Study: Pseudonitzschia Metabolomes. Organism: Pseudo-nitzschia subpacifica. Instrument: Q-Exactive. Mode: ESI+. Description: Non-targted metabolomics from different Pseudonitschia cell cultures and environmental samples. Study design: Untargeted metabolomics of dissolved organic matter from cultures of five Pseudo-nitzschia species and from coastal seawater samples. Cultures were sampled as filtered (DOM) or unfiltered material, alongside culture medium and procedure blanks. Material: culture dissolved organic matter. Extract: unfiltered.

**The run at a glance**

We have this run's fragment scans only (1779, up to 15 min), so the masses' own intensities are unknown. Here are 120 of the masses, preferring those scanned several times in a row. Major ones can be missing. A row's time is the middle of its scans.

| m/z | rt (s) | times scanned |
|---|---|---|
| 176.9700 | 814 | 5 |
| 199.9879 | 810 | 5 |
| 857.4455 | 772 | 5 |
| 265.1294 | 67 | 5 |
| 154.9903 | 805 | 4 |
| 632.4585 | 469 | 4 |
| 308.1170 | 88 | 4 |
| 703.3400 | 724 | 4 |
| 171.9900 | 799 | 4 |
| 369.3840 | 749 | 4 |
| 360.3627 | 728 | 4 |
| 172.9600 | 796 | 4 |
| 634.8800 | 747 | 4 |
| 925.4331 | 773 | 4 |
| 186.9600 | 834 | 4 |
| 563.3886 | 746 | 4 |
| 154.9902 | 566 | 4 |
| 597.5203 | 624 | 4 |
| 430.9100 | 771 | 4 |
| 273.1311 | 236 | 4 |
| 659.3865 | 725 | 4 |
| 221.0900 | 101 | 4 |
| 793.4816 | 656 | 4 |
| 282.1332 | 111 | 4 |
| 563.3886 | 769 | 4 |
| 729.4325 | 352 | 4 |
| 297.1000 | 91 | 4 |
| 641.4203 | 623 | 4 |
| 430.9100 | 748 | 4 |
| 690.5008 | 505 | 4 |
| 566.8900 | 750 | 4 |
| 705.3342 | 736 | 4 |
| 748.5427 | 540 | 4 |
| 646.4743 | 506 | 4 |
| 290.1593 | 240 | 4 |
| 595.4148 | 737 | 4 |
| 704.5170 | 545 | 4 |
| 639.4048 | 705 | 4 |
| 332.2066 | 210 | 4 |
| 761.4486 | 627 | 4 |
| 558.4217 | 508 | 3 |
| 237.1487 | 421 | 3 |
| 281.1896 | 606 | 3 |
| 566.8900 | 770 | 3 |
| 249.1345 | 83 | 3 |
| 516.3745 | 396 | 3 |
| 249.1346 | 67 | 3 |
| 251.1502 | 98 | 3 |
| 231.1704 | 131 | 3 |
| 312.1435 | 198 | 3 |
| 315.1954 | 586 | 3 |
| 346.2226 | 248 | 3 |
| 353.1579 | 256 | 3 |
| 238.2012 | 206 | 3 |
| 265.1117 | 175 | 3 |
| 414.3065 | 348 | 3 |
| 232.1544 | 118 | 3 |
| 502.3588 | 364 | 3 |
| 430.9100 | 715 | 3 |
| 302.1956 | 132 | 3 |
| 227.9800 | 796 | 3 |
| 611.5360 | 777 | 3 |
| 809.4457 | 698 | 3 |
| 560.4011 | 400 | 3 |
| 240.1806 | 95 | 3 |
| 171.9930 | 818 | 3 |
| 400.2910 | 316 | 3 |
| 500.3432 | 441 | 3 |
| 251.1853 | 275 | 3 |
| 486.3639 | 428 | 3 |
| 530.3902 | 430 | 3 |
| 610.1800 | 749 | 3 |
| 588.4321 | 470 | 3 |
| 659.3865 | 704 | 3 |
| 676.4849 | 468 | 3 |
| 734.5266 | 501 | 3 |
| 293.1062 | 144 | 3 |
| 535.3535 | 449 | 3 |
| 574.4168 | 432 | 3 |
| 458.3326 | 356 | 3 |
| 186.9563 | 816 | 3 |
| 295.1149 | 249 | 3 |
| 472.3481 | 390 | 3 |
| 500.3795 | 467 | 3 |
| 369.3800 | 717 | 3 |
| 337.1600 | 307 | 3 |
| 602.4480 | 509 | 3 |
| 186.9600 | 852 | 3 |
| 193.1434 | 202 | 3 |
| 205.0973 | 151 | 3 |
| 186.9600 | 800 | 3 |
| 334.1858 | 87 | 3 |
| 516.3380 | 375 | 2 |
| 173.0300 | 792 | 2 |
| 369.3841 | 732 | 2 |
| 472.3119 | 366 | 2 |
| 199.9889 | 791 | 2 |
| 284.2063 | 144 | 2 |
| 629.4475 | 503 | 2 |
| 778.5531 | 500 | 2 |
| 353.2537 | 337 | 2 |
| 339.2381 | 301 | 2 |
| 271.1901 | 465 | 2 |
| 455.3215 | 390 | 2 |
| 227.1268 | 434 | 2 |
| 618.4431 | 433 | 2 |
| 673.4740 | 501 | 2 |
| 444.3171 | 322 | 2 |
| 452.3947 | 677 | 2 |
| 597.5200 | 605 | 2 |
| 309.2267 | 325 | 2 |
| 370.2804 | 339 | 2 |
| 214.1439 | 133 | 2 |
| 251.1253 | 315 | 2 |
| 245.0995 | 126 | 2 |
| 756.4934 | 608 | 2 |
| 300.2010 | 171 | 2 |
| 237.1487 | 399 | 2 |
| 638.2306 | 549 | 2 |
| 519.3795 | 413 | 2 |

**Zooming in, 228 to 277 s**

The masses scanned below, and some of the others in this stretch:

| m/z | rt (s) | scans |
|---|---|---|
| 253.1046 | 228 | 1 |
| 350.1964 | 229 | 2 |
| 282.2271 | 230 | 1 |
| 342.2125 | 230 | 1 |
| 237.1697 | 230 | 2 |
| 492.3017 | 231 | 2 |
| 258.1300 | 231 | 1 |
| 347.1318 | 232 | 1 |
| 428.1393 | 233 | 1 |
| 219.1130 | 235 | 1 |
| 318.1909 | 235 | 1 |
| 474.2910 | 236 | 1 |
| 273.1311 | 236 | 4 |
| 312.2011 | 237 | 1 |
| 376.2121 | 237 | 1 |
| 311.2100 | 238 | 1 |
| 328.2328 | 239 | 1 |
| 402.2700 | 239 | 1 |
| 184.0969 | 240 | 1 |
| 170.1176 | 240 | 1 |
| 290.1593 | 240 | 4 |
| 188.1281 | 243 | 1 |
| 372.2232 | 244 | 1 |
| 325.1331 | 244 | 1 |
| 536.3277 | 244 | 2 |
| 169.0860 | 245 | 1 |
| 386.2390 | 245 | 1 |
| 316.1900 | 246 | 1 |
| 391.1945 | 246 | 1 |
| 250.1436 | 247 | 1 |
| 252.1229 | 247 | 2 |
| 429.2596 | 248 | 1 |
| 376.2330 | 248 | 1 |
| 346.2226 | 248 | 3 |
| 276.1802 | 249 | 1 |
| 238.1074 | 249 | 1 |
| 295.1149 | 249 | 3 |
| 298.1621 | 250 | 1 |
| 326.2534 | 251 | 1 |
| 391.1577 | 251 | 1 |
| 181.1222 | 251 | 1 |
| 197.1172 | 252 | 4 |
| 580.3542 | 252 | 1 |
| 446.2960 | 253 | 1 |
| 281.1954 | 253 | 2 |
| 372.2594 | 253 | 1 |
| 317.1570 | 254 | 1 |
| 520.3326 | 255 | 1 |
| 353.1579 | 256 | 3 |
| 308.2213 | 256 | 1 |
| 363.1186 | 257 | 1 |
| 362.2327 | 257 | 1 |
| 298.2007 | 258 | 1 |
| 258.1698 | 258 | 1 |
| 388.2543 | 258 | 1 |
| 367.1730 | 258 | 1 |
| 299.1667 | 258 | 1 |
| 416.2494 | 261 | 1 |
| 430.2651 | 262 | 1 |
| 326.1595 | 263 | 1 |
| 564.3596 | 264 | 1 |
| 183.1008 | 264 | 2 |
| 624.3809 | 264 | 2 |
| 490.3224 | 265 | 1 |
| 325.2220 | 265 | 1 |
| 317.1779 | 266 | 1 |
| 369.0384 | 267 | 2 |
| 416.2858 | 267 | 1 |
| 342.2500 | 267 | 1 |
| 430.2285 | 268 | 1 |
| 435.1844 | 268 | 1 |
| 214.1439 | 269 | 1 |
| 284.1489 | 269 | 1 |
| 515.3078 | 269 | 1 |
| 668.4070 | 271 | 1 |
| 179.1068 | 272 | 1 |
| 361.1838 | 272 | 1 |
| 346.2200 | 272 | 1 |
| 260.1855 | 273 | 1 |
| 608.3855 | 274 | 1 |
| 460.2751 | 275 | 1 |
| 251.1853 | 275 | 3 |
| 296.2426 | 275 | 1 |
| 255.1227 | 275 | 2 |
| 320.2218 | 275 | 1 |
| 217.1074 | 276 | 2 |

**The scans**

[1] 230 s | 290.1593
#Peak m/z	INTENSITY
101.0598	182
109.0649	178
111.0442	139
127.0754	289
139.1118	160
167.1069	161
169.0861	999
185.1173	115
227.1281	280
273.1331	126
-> Ion C13H24NO6+, likely [M+NH4]+ of C13H20O6; structure open.
Ranked candidates for C13H20O6 [M+NH4]+:
  6,8-dioxotridecanedioic acid, O=C(O)CCCCC(=O)CC(=O)CCCCC(=O)O (0.05)
  CCC1CC(=O)OC(C)CC(=O)OC(C)CC(=O)O1 (0.03)
  CC(C)(CC(=O)CC(=O)CC(C)(C)C(=O)O)C(=O)O (in silico) (0.03)
  none of these (0.89)
Assigned peaks:
  101.0598 C5H9O2+
  109.0649 C7H9O+
  111.0442 C6H7O2+
  127.0754 C7H11O2+
  139.1118 C9H15O+
  167.1069 C10H15O2+
  169.0861 C9H13O3+
  185.1173 C10H17O3+
  227.1281 C12H19O4+ (CH5NO2 lost)
  273.1331 C13H21O6+ (NH3 lost)

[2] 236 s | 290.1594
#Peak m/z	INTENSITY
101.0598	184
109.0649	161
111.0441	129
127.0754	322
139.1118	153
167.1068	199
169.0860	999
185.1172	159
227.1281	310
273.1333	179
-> Ion C13H24NO6+, likely [M+NH4]+ of C13H20O6; structure open.
Ranked candidates for C13H20O6 [M+NH4]+:
  6,8-dioxotridecanedioic acid, O=C(O)CCCCC(=O)CC(=O)CCCCC(=O)O (0.05)
  CCC1CC(=O)OC(C)CC(=O)OC(C)CC(=O)O1 (0.03)
  CC(C)(CC(=O)CC(=O)CC(C)(C)C(=O)O)C(=O)O (in silico) (0.03)
  none of these (0.89)
Assigned peaks:
  101.0598 C5H9O2+
  109.0649 C7H9O+
  111.0441 C6H7O2+
  127.0754 C7H11O2+
  139.1118 C9H15O+
  167.1068 C10H15O2+
  169.0860 C9H13O3+
  185.1172 C10H17O3+
  227.1281 C12H19O4+ (CH5NO2 lost)
  273.1333 C13H21O6+ (NH3 lost)

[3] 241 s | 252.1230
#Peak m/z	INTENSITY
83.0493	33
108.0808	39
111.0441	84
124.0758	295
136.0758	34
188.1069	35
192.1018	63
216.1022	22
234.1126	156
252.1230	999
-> Ion formula C13H18NO4+; adduct and structure open.
Assigned peaks:
  83.0493 C5H7O+
  108.0808 C7H10N+
  111.0441 C6H7O2+
  124.0758 C7H10NO+
  136.0758 C8H10NO+
  188.1069 C12H14NO+ (CH2O2 + H2O lost)
  192.1018 C11H14NO2+ (C2H4O2 lost)
  216.1022 C13H14NO2+ (2 H2O lost)
  234.1126 C13H16NO3+ (H2O lost)
  252.1230 C13H18NO4+ (precursor)

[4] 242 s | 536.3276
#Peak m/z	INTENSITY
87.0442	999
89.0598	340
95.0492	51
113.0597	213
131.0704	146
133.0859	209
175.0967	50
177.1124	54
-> Ion C22H50NO13+, likely [M+NH4]+ of C22H46O13; structure open. Likely class: Organooxygen compounds.
Assigned peaks:
  87.0442 C4H7O2+
  89.0598 C4H9O2+
  95.0492 C6H7O+
  113.0597 C6H9O2+
  131.0704 C6H11O3+
  133.0859 C6H13O3+
  175.0967 C8H15O4+
  177.1124 C8H17O4+

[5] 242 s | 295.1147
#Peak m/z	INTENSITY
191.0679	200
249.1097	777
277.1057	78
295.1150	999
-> Tentative composition C13H20NaO6+. Another ion of the same compound would help confirm this.
Assigned peaks:
  191.0679 C9H12NaO3+
  249.1097 C12H18NaO4+ (CH2O2 lost)
  277.1057 C13H18NaO5+ (H2O lost)
  295.1150 C13H20NaO6+ (precursor)

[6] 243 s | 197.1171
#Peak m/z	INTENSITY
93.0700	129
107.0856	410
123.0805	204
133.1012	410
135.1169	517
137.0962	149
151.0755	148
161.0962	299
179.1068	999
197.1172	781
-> [M+H]+, C11H16O3, CC1(C)CC(O)CC2(C)OC(=O)C=C12, Loliolide [level 2].
Assigned peaks:
  93.0700 C7H9+
  107.0856 C8H11+ (C3H6O3 lost)
  123.0805 C8H11O+ (C3H6O2 lost)
  133.1012 C10H13+ (CH2O2 + H2O lost)
  135.1169 C10H15+ (CH2O3 lost)
  137.0962 C9H13O+ (C2H4O2 lost)
  151.0755 C9H11O2+ (C2H6O lost)
  161.0962 C11H13O+ (2 H2O lost)
  179.1068 C11H15O2+ (H2O lost)
  197.1172 C11H17O3+ (precursor)

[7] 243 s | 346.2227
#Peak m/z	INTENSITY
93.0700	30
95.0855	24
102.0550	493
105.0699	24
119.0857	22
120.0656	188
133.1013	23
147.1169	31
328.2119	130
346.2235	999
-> Ion C17H32NO6+, likely [M+H]+ of C17H31NO6; structure open.
Assigned peaks:
  93.0700 C7H9+
  95.0855 C7H11+
  102.0550 C4H8NO2+
  105.0699 C8H9+
  119.0857 C9H11+
  120.0656 C4H10NO3+
  133.1013 C10H13+
  147.1169 C11H15+
  328.2119 C17H30NO5+ (H2O lost)
  346.2235 C17H32NO6+ (precursor)

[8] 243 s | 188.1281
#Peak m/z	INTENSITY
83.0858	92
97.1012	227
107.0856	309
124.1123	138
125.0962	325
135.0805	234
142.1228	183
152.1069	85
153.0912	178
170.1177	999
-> [M+H]+ of C9H17NO3; best candidate, uncertain: 9-amino-9-oxononanoic acid, NC(=O)CCCCCCCC(=O)O. Likely class: Fatty Acyls.
Ranked candidates for C9H17NO3 [M+H]+:
  9-amino-9-oxononanoic acid, NC(=O)CCCCCCCC(=O)O (0.53)
  8-amino-7-oxononanoic acid, CC(N)C(=O)CCCCCC(=O)O (0.07)
  8-amino-2-methyl-8-oxooctanoic acid, CC(CCCCCC(N)=O)C(=O)O (0.05)
  none of these (0.35)
Assigned peaks:
  83.0858 C6H11+
  97.1012 C7H13+ (C2H5NO3 lost)
  107.0856 C8H11+
  124.1123 C8H14N+ (CH2O2 + H2O lost)
  125.0962 C8H13O+ (CH5NO2 lost)
  135.0805 C9H11O+ (2 H2O + NH3 lost)
  142.1228 C8H16NO+ (CH2O2 lost)
  152.1069 C9H14NO+ (2 H2O lost)
  153.0912 C9H13O2+ (H2O + NH3 lost)
  170.1177 C9H16NO2+ (H2O lost)

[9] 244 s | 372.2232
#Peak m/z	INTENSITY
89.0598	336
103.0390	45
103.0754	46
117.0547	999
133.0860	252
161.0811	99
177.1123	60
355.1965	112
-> [M+NH4]+ of C15H30O9, probably COC(=O)COCCOCCOCCOCCOCCOCCO.
Ranked candidates for C15H30O9 [M+NH4]+:
  COC(=O)COCCOCCOCCOCCOCCOCCO (0.73)
  O=C(O)CCOCCOCCOCCOCCOCCOCCO (0.05)
  none of these (0.22)
Assigned peaks:
  89.0598 C4H9O2+ from *CCOCCO
  103.0390 C4H7O3+
  103.0754 C5H11O2+
  117.0547 C5H9O3+
  133.0860 C6H13O3+ from *CCOCCOCCO
  161.0811 C7H13O4+
  177.1123 C8H17O4+ from *CCOCCOCCOCCO
  355.1965 C15H31O9+ (NH3 lost)

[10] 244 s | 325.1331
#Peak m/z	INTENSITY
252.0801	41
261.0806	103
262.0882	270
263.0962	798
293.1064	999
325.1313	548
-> Reads as metal adduct ion.

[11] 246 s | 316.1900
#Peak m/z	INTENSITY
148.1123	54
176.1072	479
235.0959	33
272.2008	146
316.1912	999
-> Tentative composition C19H26NO3+.
Assigned peaks:
  148.1123 C10H14N+
  176.1072 C11H14NO+
  272.2008 C18H26NO+ (CO2 lost)
  316.1912 C19H26NO3+ (precursor)

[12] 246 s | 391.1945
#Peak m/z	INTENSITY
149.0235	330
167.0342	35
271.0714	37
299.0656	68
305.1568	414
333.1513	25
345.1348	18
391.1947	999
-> Tentative composition C16H32NaO9+.
Ranked candidates for C16H32O9 [M+Na]+:
  O=C(O)CCCOCCOCCOCCOCCOCCOCCO (in silico) (0.13)
  none of these (0.87)
Assigned peaks:
  149.0235 C8H5O3+
  167.0342 C8H7O4+
  305.1568 C12H26NaO7+ (C4H6O2 lost)
  333.1513 C13H26NaO8+ (C3H6O lost)
  391.1947 C16H32NaO9+ (precursor)

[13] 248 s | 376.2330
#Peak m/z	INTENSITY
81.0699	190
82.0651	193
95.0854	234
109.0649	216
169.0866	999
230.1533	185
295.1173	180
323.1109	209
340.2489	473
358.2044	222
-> Tentative composition C18H34NO7+.
Assigned peaks:
  81.0699 C6H9+
  82.0651 C5H8N+
  95.0854 C7H11+
  109.0649 C7H9O+
  169.0866 C9H13O3+
  230.1533 C15H20NO+

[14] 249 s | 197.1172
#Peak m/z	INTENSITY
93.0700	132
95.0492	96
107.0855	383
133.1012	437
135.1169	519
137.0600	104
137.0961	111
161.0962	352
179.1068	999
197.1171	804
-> C11H16O3, seen as [M+H]+. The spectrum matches Loliolide, CC1(C)CC(O)CC2(C)OC(=O)C=C12 (MSI level 2).
Assigned peaks:
  93.0700 C7H9+
  95.0492 C6H7O+
  107.0855 C8H11+ (C3H6O3 lost)
  133.1012 C10H13+ (CH2O2 + H2O lost)
  135.1169 C10H15+ (CH2O3 lost)
  137.0600 C8H9O2+ (C3H8O lost)
  137.0961 C9H13O+ (C2H4O2 lost)
  161.0962 C11H13O+ (2 H2O lost)
  179.1068 C11H15O2+ (H2O lost)
  197.1171 C11H17O3+ (precursor)

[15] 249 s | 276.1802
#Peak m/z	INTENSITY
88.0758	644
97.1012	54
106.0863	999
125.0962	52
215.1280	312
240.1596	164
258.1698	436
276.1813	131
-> Ion C13H26NO5+, likely [M+H]+ of C13H25NO5; structure open.
Ranked candidates for C13H25NO5 [M+H]+:
  O=C(O)CCCCCCCC(=O)OCCNCCO (in silico) (0.19)
  O=C(O)CCCCCCCC(=O)N(CCO)CCO (in silico) (0.05)
  none of these (0.76)
Assigned peaks:
  88.0758 C4H10NO+
  97.1012 C7H13+
  106.0863 C4H12NO2+
  125.0962 C8H13O+
  215.1280 C11H19O4+ (C2H7NO lost)
  240.1596 C13H22NO3+ (2 H2O lost)
  258.1698 C13H24NO4+ (H2O lost)
  276.1813 C13H26NO5+ (precursor)

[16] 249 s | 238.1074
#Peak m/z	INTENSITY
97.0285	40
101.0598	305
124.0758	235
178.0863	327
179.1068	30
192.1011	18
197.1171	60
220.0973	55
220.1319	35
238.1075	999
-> Ion formula C12H16NO4+; adduct and structure open.
Assigned peaks:
  97.0285 C5H5O2+
  101.0598 C5H9O2+
  124.0758 C7H10NO+
  178.0863 C10H12NO2+ (C2H4O2 lost)
  179.1068 C11H15O2+ (CHNO2 lost)
  192.1011 C11H14NO2+ (CH2O2 lost)
  220.0973 C12H14NO3+ (H2O lost)
  238.1075 C12H16NO4+ (precursor)

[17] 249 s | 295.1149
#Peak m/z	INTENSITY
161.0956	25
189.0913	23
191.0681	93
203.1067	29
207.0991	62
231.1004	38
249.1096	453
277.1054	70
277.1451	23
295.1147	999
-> Ion formula C13H20NaO6+; adduct and structure open. Another ion of the same compound would help confirm this.
Assigned peaks:
  161.0956 C11H13O+
  189.0913 C12H13O2+
  191.0681 C9H12NaO3+
  203.1067 C13H15O2+
  207.0991 C10H16NaO3+ (C3H4O3 lost)
  249.1096 C12H18NaO4+ (CH2O2 lost)
  277.1054 C13H18NaO5+ (H2O lost)
  295.1147 C13H20NaO6+ (precursor)

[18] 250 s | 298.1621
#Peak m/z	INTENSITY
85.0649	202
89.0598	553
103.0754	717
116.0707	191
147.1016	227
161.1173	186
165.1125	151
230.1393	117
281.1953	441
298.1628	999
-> Appears at about the same time as scan 15, and together they fit one molecule, C13H25NO5, as [M+H]+ there and [M+Na]+ here. That would make the ion C13H25NNaO5+.
Assigned peaks:
  85.0649 C5H9O+
  89.0598 C4H9O2+
  103.0754 C5H11O2+
  116.0707 C5H10NO2+
  147.1016 C7H15O3+
  161.1173 C8H17O3+
  165.1125 C7H17O4+
  230.1393 C11H20NO4+ (C2H5NaO lost)
  298.1628 C13H25NNaO5+ (precursor)

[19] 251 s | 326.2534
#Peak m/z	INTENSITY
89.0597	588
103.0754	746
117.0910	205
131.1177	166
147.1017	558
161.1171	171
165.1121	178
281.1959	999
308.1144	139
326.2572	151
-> Tentative composition C15H36NO6+.
Assigned peaks:
  89.0597 C4H9O2+
  103.0754 C5H11O2+
  117.0910 C6H13O2+
  147.1017 C7H15O3+
  161.1171 C8H17O3+
  165.1121 C7H17O4+
  281.1959 C13H29O6+ (C2H7N lost)
  326.2572 C15H36NO6+ (precursor)

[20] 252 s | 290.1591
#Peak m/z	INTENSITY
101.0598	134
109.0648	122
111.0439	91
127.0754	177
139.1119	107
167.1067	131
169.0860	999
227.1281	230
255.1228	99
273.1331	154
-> Ion C13H24NO6+, likely [M+NH4]+ of C13H20O6; structure open.
Ranked candidates for C13H20O6 [M+NH4]+:
  6,8-dioxotridecanedioic acid, O=C(O)CCCCC(=O)CC(=O)CCCCC(=O)O (0.05)
  CCC1CC(=O)OC(C)CC(=O)OC(C)CC(=O)O1 (0.03)
  CC(C)(CC(=O)CC(=O)CC(C)(C)C(=O)O)C(=O)O (in silico) (0.03)
  none of these (0.89)
Assigned peaks:
  101.0598 C5H9O2+
  109.0648 C7H9O+
  111.0439 C6H7O2+
  127.0754 C7H11O2+
  139.1119 C9H15O+
  167.1067 C10H15O2+
  169.0860 C9H13O3+
  227.1281 C12H19O4+ (CH5NO2 lost)
  255.1228 C13H19O5+ (H2O + NH3 lost)
  273.1331 C13H21O6+ (NH3 lost)

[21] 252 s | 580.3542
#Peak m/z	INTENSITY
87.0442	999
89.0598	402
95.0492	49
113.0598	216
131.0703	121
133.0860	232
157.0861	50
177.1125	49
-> Tentative composition C24H54NO14+. Likely class: Organooxygen compounds.
Ranked candidates for C24H50O14 [M+NH4]+:
  OCCOCCOCCOCCOCCOCCOCCOCCOCCOCCOCCOCCOO (0.20)
  OCCOCCOCCOCCOCCOCCOOCCOCCOCCOCCOCCOCCO (0.04)
  none of these (0.76)
Assigned peaks:
  87.0442 C4H7O2+
  89.0598 C4H9O2+
  95.0492 C6H7O+
  113.0598 C6H9O2+
  131.0703 C6H11O3+
  133.0860 C6H13O3+
  157.0861 C8H13O3+
  177.1125 C8H17O4+

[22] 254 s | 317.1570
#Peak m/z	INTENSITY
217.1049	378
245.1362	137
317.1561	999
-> Ion C13H26NaO7+, likely [M+Na]+ of C13H26O7; structure open.
Ranked candidates for C13H26O7 [M+Na]+:
  CCOCCOCCOCCOCCOCCC(=O)O (0.22)
  CCOC(=O)CCOCCOCCOCCOCCO (0.04)
  none of these (0.74)
Assigned peaks:
  217.1049 C8H18NaO5+
  245.1362 C10H22NaO5+ (C3H4O2 lost)
  317.1561 C13H26NaO7+ (precursor)

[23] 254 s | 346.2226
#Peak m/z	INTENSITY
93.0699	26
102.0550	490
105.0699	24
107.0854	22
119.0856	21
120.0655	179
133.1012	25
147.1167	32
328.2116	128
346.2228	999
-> Ion C17H32NO6+, likely [M+H]+ of C17H31NO6; structure open.
Assigned peaks:
  93.0699 C7H9+
  102.0550 C4H8NO2+
  105.0699 C8H9+
  107.0854 C8H11+
  119.0856 C9H11+
  120.0655 C4H10NO3+
  133.1012 C10H13+
  147.1167 C11H15+
  328.2116 C17H30NO5+ (H2O lost)
  346.2228 C17H32NO6+ (precursor)

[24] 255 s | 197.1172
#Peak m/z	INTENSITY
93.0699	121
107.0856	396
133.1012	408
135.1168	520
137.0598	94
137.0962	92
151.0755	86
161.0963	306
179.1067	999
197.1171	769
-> Level 2: Loliolide | C11H16O3 | [M+H]+ | CC1(C)CC(O)CC2(C)OC(=O)C=C12. Class: Benzofurans.
Assigned peaks:
  93.0699 C7H9+
  107.0856 C8H11+ (C3H6O3 lost)
  133.1012 C10H13+ (CH2O2 + H2O lost)
  135.1168 C10H15+ (CH2O3 lost)
  137.0598 C8H9O2+ (C3H8O lost)
  137.0962 C9H13O+ (C2H4O2 lost)
  151.0755 C9H11O2+ (C2H6O lost)
  161.0963 C11H13O+ (2 H2O lost)
  179.1067 C11H15O2+ (H2O lost)
  197.1171 C11H17O3+ (precursor)

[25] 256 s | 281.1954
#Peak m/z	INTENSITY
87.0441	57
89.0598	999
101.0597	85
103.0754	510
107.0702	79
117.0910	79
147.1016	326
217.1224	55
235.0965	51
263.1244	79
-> Ion C13H29O6+, likely [M+H]+ of C13H28O6; structure open. Likely class: Organooxygen compounds.
Assigned peaks:
  87.0441 C4H7O2+
  89.0598 C4H9O2+
  101.0597 C5H9O2+
  103.0754 C5H11O2+
  107.0702 C4H11O3+
  117.0910 C6H13O2+
  147.1016 C7H15O3+

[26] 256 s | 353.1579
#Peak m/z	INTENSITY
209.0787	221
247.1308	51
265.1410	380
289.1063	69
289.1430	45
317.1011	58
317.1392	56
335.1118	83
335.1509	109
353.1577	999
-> Tentative composition C16H26NaO7+. Another ion of the same compound would help confirm this.
Assigned peaks:
  209.0787 C9H14NaO4+
  247.1308 C13H20NaO3+
  265.1410 C13H22NaO4+ (C3H4O3 lost)
  353.1577 C16H26NaO7+ (precursor)

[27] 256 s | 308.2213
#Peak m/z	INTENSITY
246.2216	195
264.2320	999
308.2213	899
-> Tentative composition C18H30NO3+. Another ion of the same compound would help confirm this.
Assigned peaks:
  246.2216 C17H28N+ (CH2O3 lost)
  264.2320 C17H30NO+ (CO2 lost)
  308.2213 C18H30NO3+ (precursor)

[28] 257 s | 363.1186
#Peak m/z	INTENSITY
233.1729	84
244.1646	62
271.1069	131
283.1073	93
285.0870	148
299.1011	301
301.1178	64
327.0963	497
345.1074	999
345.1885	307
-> Ion C17H19N2O7+, likely [M+H]+ of C17H18N2O7; structure open.
Assigned peaks:
  283.1073 C16H15N2O3+ (CH4O4 lost)
  285.0870 C15H13N2O4+ (C2H6O3 lost)
  299.1011 C13H17NO7+•
  301.1178 C16H17N2O4+ (CH2O3 lost)
  345.1074 C17H17N2O6+ (H2O lost)

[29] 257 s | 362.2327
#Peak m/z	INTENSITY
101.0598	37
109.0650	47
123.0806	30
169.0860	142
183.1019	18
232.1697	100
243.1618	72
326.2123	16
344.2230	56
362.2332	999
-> Ion C21H32NO4+, likely [M+H]+ of C21H31NO4; structure open.
Assigned peaks:
  101.0598 C5H9O2+
  109.0650 C7H9O+
  123.0806 C8H11O+
  169.0860 C9H13O3+
  183.1019 C10H15O3+
  232.1697 C15H22NO+
  243.1618 C16H21NO+•
  326.2123 C21H28NO2+ (2 H2O lost)
  344.2230 C21H30NO3+ (H2O lost)
  362.2332 C21H32NO4+ (precursor)

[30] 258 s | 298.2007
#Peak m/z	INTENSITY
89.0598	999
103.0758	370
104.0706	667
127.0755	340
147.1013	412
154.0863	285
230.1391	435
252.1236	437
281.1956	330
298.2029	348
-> Tentative composition C16H28NO4+. A better scan would help confirm this.
Assigned peaks:
  103.0758 C5H11O2+
  104.0706 C4H10NO2+
  127.0755 C7H11O2+
  147.1013 C7H15O3+
  154.0863 C8H12NO2+
  230.1391 C11H20NO4+ (C5H8 lost)
  298.2029 C16H28NO4+ (precursor)

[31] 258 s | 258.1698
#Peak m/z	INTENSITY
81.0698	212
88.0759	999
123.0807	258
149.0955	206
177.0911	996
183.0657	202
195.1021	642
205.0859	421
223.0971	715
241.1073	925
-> Tentative composition C13H24NO4+. A better scan would help confirm this.
Assigned peaks:
  81.0698 C6H9+
  88.0759 C4H10NO+
  123.0807 C8H11O+
  149.0955 C10H13O+
  177.0911 C11H13O2+
  195.1021 C11H15O3+

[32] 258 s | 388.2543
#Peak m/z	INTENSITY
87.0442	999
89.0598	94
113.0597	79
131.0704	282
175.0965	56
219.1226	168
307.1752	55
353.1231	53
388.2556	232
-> [M+NH4]+ of C16H34O9; best candidate, uncertain: Octaethylene glycol, OCCOCCOCCOCCOCCOCCOCCOCCO. Likely class: Organooxygen compounds.
Ranked candidates for C16H34O9 [M+NH4]+:
  Octaethylene glycol, OCCOCCOCCOCCOCCOCCOCCOCCO (0.58)
  none of these (0.42)
Assigned peaks:
  87.0442 C4H7O2+
  89.0598 C4H9O2+
  113.0597 C6H9O2+
  131.0704 C6H11O3+
  175.0965 C8H15O4+
  307.1752 C14H27O7+
  388.2556 C16H38NO9+ (precursor)

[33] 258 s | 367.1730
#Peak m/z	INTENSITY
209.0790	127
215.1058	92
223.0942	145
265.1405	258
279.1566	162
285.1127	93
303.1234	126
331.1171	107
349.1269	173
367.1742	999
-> Tentative composition C17H28NaO7+. This spectrum alone may not be enough to confirm it.
Assigned peaks:
  209.0790 C9H14NaO4+
  223.0942 C10H16NaO4+
  265.1405 C13H22NaO4+
  279.1566 C14H24NaO4+ (C3H4O3 lost)
  367.1742 C17H28NaO7+ (precursor)

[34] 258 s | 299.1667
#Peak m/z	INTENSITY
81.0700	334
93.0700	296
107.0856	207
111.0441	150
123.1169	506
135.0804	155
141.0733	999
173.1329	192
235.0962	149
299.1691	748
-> Small ions: 135.0804 C9H11O+, 123.1169 C9H15+, 111.0441 C6H7O2+, 107.0856 C8H11+, 93.0700 C7H9+, 81.0700 C6H9+. Tentative formulas, best first: C16H27O3S+, score 0.27. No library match.

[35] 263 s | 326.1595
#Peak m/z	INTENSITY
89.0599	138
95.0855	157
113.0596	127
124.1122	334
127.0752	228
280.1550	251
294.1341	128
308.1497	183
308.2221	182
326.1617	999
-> Ion formula C16H24NO6+; adduct and structure open.
Assigned peaks:
  89.0599 C4H9O2+
  95.0855 C7H11+
  113.0596 C6H9O2+
  124.1122 C8H14N+
  127.0752 C7H11O2+
  280.1550 C15H22NO4+ (CH2O2 lost)
  294.1341 C15H20NO5+ (CH4O lost)
  308.1497 C16H22NO5+ (H2O lost)
  326.1617 C16H24NO6+ (precursor)

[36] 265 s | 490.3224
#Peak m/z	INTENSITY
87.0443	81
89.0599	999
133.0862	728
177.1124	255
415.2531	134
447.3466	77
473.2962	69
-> Ion C21H48NO11+, likely [M+NH4]+ of C21H44O11; structure open. Likely class: Organooxygen compounds.
Assigned peaks:
  87.0443 C4H7O2+
  89.0599 C4H9O2+
  133.0862 C6H13O3+
  177.1124 C8H17O4+
  415.2531 C18H39O10+ (C3H9NO lost)
  473.2962 C21H45O11+ (NH3 lost)

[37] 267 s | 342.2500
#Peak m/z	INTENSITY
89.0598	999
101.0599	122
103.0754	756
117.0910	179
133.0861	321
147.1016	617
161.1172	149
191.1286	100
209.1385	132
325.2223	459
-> Ion C15H36NO7+, likely [M+NH4]+ of C15H32O7; structure open. Likely class: Organooxygen compounds.
Assigned peaks:
  89.0598 C4H9O2+
  101.0599 C5H9O2+
  103.0754 C5H11O2+
  117.0910 C6H13O2+
  133.0861 C6H13O3+
  147.1016 C7H15O3+
  161.1172 C8H17O3+
  209.1385 C9H21O5+
  325.2223 C15H33O7+ (NH3 lost)

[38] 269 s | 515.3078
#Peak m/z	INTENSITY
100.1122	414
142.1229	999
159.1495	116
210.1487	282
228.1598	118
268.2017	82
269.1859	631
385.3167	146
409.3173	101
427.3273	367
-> Ion C24H43N4O8+, likely [M+H]+ of C24H42N4O8; structure open.
Ranked candidates for C24H42N4O8 [M+H]+:
  O=C(O)CC(=O)NCCCCCCNC(=O)CCCCC(=O)NCCCCCCNC(=O)CC(=O)O (in silico) (0.18)
  none of these (0.82)
Assigned peaks:
  100.1122 C6H14N+
  142.1229 C8H16NO+
  159.1495 C8H19N2O+
  210.1487 C12H20NO2+
  228.1598 C12H22NO3+
  268.2017 C14H26N3O2+
  269.1859 C14H25N2O3+
  385.3167 C20H41N4O3+
  409.3173 C22H41N4O3+
  427.3273 C22H43N4O4+ (C2O4 lost)

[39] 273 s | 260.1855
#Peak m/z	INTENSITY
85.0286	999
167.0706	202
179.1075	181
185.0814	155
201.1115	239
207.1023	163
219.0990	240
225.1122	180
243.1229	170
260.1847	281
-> Ion formula C13H26NO4+; adduct and structure open.
Assigned peaks:
  85.0286 C4H5O2+
  179.1075 C11H15O2+
  201.1115 C10H17O4+ (C3H9N lost)
  260.1847 C13H26NO4+ (precursor)

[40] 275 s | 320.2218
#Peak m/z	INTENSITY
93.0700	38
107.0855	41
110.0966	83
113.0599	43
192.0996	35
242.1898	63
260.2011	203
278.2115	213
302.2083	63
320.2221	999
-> Ion formula C19H30NO3+; adduct and structure open.
Assigned peaks:
  93.0700 C7H9+
  107.0855 C8H11+
  110.0966 C7H12N+
  113.0599 C6H9O2+
  242.1898 C17H24N+ (C2H6O3 lost)
  260.2011 C17H26NO+ (C2H4O2 lost)
  278.2115 C17H28NO2+ (C2H2O lost)
  320.2221 C19H30NO3+ (precursor)

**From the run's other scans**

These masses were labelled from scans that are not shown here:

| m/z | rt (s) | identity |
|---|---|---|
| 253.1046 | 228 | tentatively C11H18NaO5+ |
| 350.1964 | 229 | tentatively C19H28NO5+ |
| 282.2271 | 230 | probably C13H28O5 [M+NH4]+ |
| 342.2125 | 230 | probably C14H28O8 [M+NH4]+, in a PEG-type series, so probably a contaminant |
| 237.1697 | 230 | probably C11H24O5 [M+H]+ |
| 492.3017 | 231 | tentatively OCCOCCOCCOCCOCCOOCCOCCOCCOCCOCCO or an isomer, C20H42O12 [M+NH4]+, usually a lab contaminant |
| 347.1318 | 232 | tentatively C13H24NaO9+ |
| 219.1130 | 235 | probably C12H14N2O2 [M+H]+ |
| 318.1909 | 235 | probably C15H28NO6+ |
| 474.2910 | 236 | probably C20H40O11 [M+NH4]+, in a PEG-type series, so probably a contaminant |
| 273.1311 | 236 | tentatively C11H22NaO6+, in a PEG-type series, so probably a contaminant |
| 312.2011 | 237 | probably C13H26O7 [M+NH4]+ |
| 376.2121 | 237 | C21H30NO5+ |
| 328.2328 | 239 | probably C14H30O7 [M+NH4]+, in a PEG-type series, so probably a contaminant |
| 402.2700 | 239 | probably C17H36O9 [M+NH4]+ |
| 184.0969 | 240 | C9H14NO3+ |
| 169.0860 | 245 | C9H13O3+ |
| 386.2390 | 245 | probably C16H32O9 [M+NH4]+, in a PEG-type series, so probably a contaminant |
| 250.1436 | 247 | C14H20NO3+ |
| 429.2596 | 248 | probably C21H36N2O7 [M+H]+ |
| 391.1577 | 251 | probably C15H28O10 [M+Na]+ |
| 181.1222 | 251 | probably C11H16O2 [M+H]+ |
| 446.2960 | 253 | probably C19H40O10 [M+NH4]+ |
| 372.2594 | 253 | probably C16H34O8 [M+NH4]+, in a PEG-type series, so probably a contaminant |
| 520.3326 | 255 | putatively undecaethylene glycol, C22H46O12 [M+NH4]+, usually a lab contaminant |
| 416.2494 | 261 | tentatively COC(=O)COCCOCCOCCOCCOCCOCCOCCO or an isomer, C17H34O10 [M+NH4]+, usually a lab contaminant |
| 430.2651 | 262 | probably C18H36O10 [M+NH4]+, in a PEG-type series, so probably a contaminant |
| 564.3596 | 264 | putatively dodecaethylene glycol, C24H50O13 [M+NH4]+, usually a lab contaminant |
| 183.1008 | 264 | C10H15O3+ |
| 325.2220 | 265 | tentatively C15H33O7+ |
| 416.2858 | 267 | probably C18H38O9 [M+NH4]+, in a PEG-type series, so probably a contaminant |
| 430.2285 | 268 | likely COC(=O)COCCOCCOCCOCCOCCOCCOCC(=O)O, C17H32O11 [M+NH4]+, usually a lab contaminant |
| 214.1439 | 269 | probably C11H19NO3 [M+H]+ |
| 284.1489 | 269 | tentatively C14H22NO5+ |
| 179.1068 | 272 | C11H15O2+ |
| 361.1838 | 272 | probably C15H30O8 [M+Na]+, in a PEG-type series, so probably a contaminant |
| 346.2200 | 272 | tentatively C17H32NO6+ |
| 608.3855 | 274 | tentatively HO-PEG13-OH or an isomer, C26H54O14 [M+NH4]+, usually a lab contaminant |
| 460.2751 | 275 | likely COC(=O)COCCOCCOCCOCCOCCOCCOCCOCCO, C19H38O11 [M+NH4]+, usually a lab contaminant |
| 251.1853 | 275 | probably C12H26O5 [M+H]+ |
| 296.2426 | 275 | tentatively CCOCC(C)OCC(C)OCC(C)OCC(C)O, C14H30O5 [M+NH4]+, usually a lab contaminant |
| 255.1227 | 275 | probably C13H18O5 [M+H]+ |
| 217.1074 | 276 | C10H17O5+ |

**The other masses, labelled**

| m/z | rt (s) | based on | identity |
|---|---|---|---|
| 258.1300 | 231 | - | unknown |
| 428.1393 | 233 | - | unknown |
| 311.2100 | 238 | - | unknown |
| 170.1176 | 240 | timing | probably [M+H-H2O]+ of the molecule that gives 188.1281 (tentatively 9-amino-9-oxononanoic acid) |
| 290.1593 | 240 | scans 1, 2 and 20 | probably C13H20O6 [M+NH4]+ |
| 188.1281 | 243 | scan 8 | tentatively 9-amino-9-oxononanoic acid, C9H17NO3 [M+H]+ |
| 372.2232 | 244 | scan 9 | likely COC(=O)COCCOCCOCCOCCOCCOCCO, C15H30O9 [M+NH4]+, usually a lab contaminant |
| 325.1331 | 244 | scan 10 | probably a metal adduct ion |
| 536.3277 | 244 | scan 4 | probably C22H46O13 [M+NH4]+, in a PEG-type series, so probably a contaminant |
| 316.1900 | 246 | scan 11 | tentatively C19H26NO3+ |
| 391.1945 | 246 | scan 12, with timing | probably [M+Na]+ of the molecule that gives 386.2390 (C16H32O9), in a PEG-type series, so probably a contaminant |
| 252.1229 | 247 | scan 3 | C13H18NO4+ |
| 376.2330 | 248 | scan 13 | tentatively C18H34NO7+ |
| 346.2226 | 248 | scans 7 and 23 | probably C17H31NO6 [M+H]+ |
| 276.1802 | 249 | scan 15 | probably C13H25NO5 [M+H]+ |
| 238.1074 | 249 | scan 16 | C12H16NO4+ |
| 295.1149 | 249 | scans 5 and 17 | tentatively C13H20NaO6+ |
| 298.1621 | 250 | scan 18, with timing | probably [M+Na]+ of the molecule that gives 276.1802 (C13H25NO5) |
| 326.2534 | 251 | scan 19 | tentatively C15H36NO6+ |
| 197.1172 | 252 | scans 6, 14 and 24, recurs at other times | putatively Loliolide, C11H16O3 [M+H]+ (perhaps background, or a peak's tail) |
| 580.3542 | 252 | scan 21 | tentatively C24H54NO14+, in a PEG-type series, so probably a contaminant |
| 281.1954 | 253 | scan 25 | probably C13H28O6 [M+H]+ |
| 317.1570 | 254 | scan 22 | probably C13H26O7 [M+Na]+, in a PEG-type series, so probably a contaminant |
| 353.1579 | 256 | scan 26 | tentatively C16H26NaO7+ |
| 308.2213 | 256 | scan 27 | tentatively C18H30NO3+ |
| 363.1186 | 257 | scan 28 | probably C17H18N2O7 [M+H]+ |
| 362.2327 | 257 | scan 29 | probably C21H31NO4 [M+H]+ |
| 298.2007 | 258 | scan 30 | tentatively C16H28NO4+ |
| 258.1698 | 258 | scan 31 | tentatively C13H24NO4+ |
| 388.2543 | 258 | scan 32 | tentatively Octaethylene glycol, C16H34O9 [M+NH4]+, usually a lab contaminant |
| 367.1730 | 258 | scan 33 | tentatively C17H28NaO7+ |
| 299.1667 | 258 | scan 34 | unknown |
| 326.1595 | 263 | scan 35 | C16H24NO6+ |
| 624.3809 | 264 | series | likely a PEG-type polymer or detergent, in a series with steps of C2H4O |
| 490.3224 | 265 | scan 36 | probably C21H44O11 [M+NH4]+ |
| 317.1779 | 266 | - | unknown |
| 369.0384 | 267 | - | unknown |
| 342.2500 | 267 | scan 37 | probably C15H32O7 [M+NH4]+ |
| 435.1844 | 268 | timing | probably [M+Na]+ of the molecule that gives 430.2285 (likely COC(=O)COCCOCCOCCOCCOCCOCCOCC(=O)O), usually a lab contaminant |
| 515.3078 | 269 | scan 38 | probably C24H42N4O8 [M+H]+ |
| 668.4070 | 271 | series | likely a PEG-type polymer or detergent, in a series with steps of C2H4O |
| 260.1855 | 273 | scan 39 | C13H26NO4+ |
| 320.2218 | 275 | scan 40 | C19H30NO3+ |

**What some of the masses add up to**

- At 243 s, 2 masses probably come from one molecule, tentatively 9-amino-9-oxononanoic acid (C9H17NO3): 188.1281 [M+H]+ and 170.1176 [M+H-H2O]+.
- At 245 s, 2 masses probably come from one molecule, C16H32O9, in a PEG-type series, so probably a contaminant: 386.2390 [M+NH4]+ and 391.1945 [M+Na]+.
- At 249 s, 2 masses probably come from one molecule, C13H25NO5: 276.1802 [M+H]+ and 298.1621 [M+Na]+.
- At 268 s, 2 masses probably come from one molecule, likely COC(=O)COCCOCCOCCOCCOCCOCCOCC(=O)O (C17H32O11), usually a lab contaminant: 430.2285 [M+NH4]+ and 435.1844 [M+Na]+.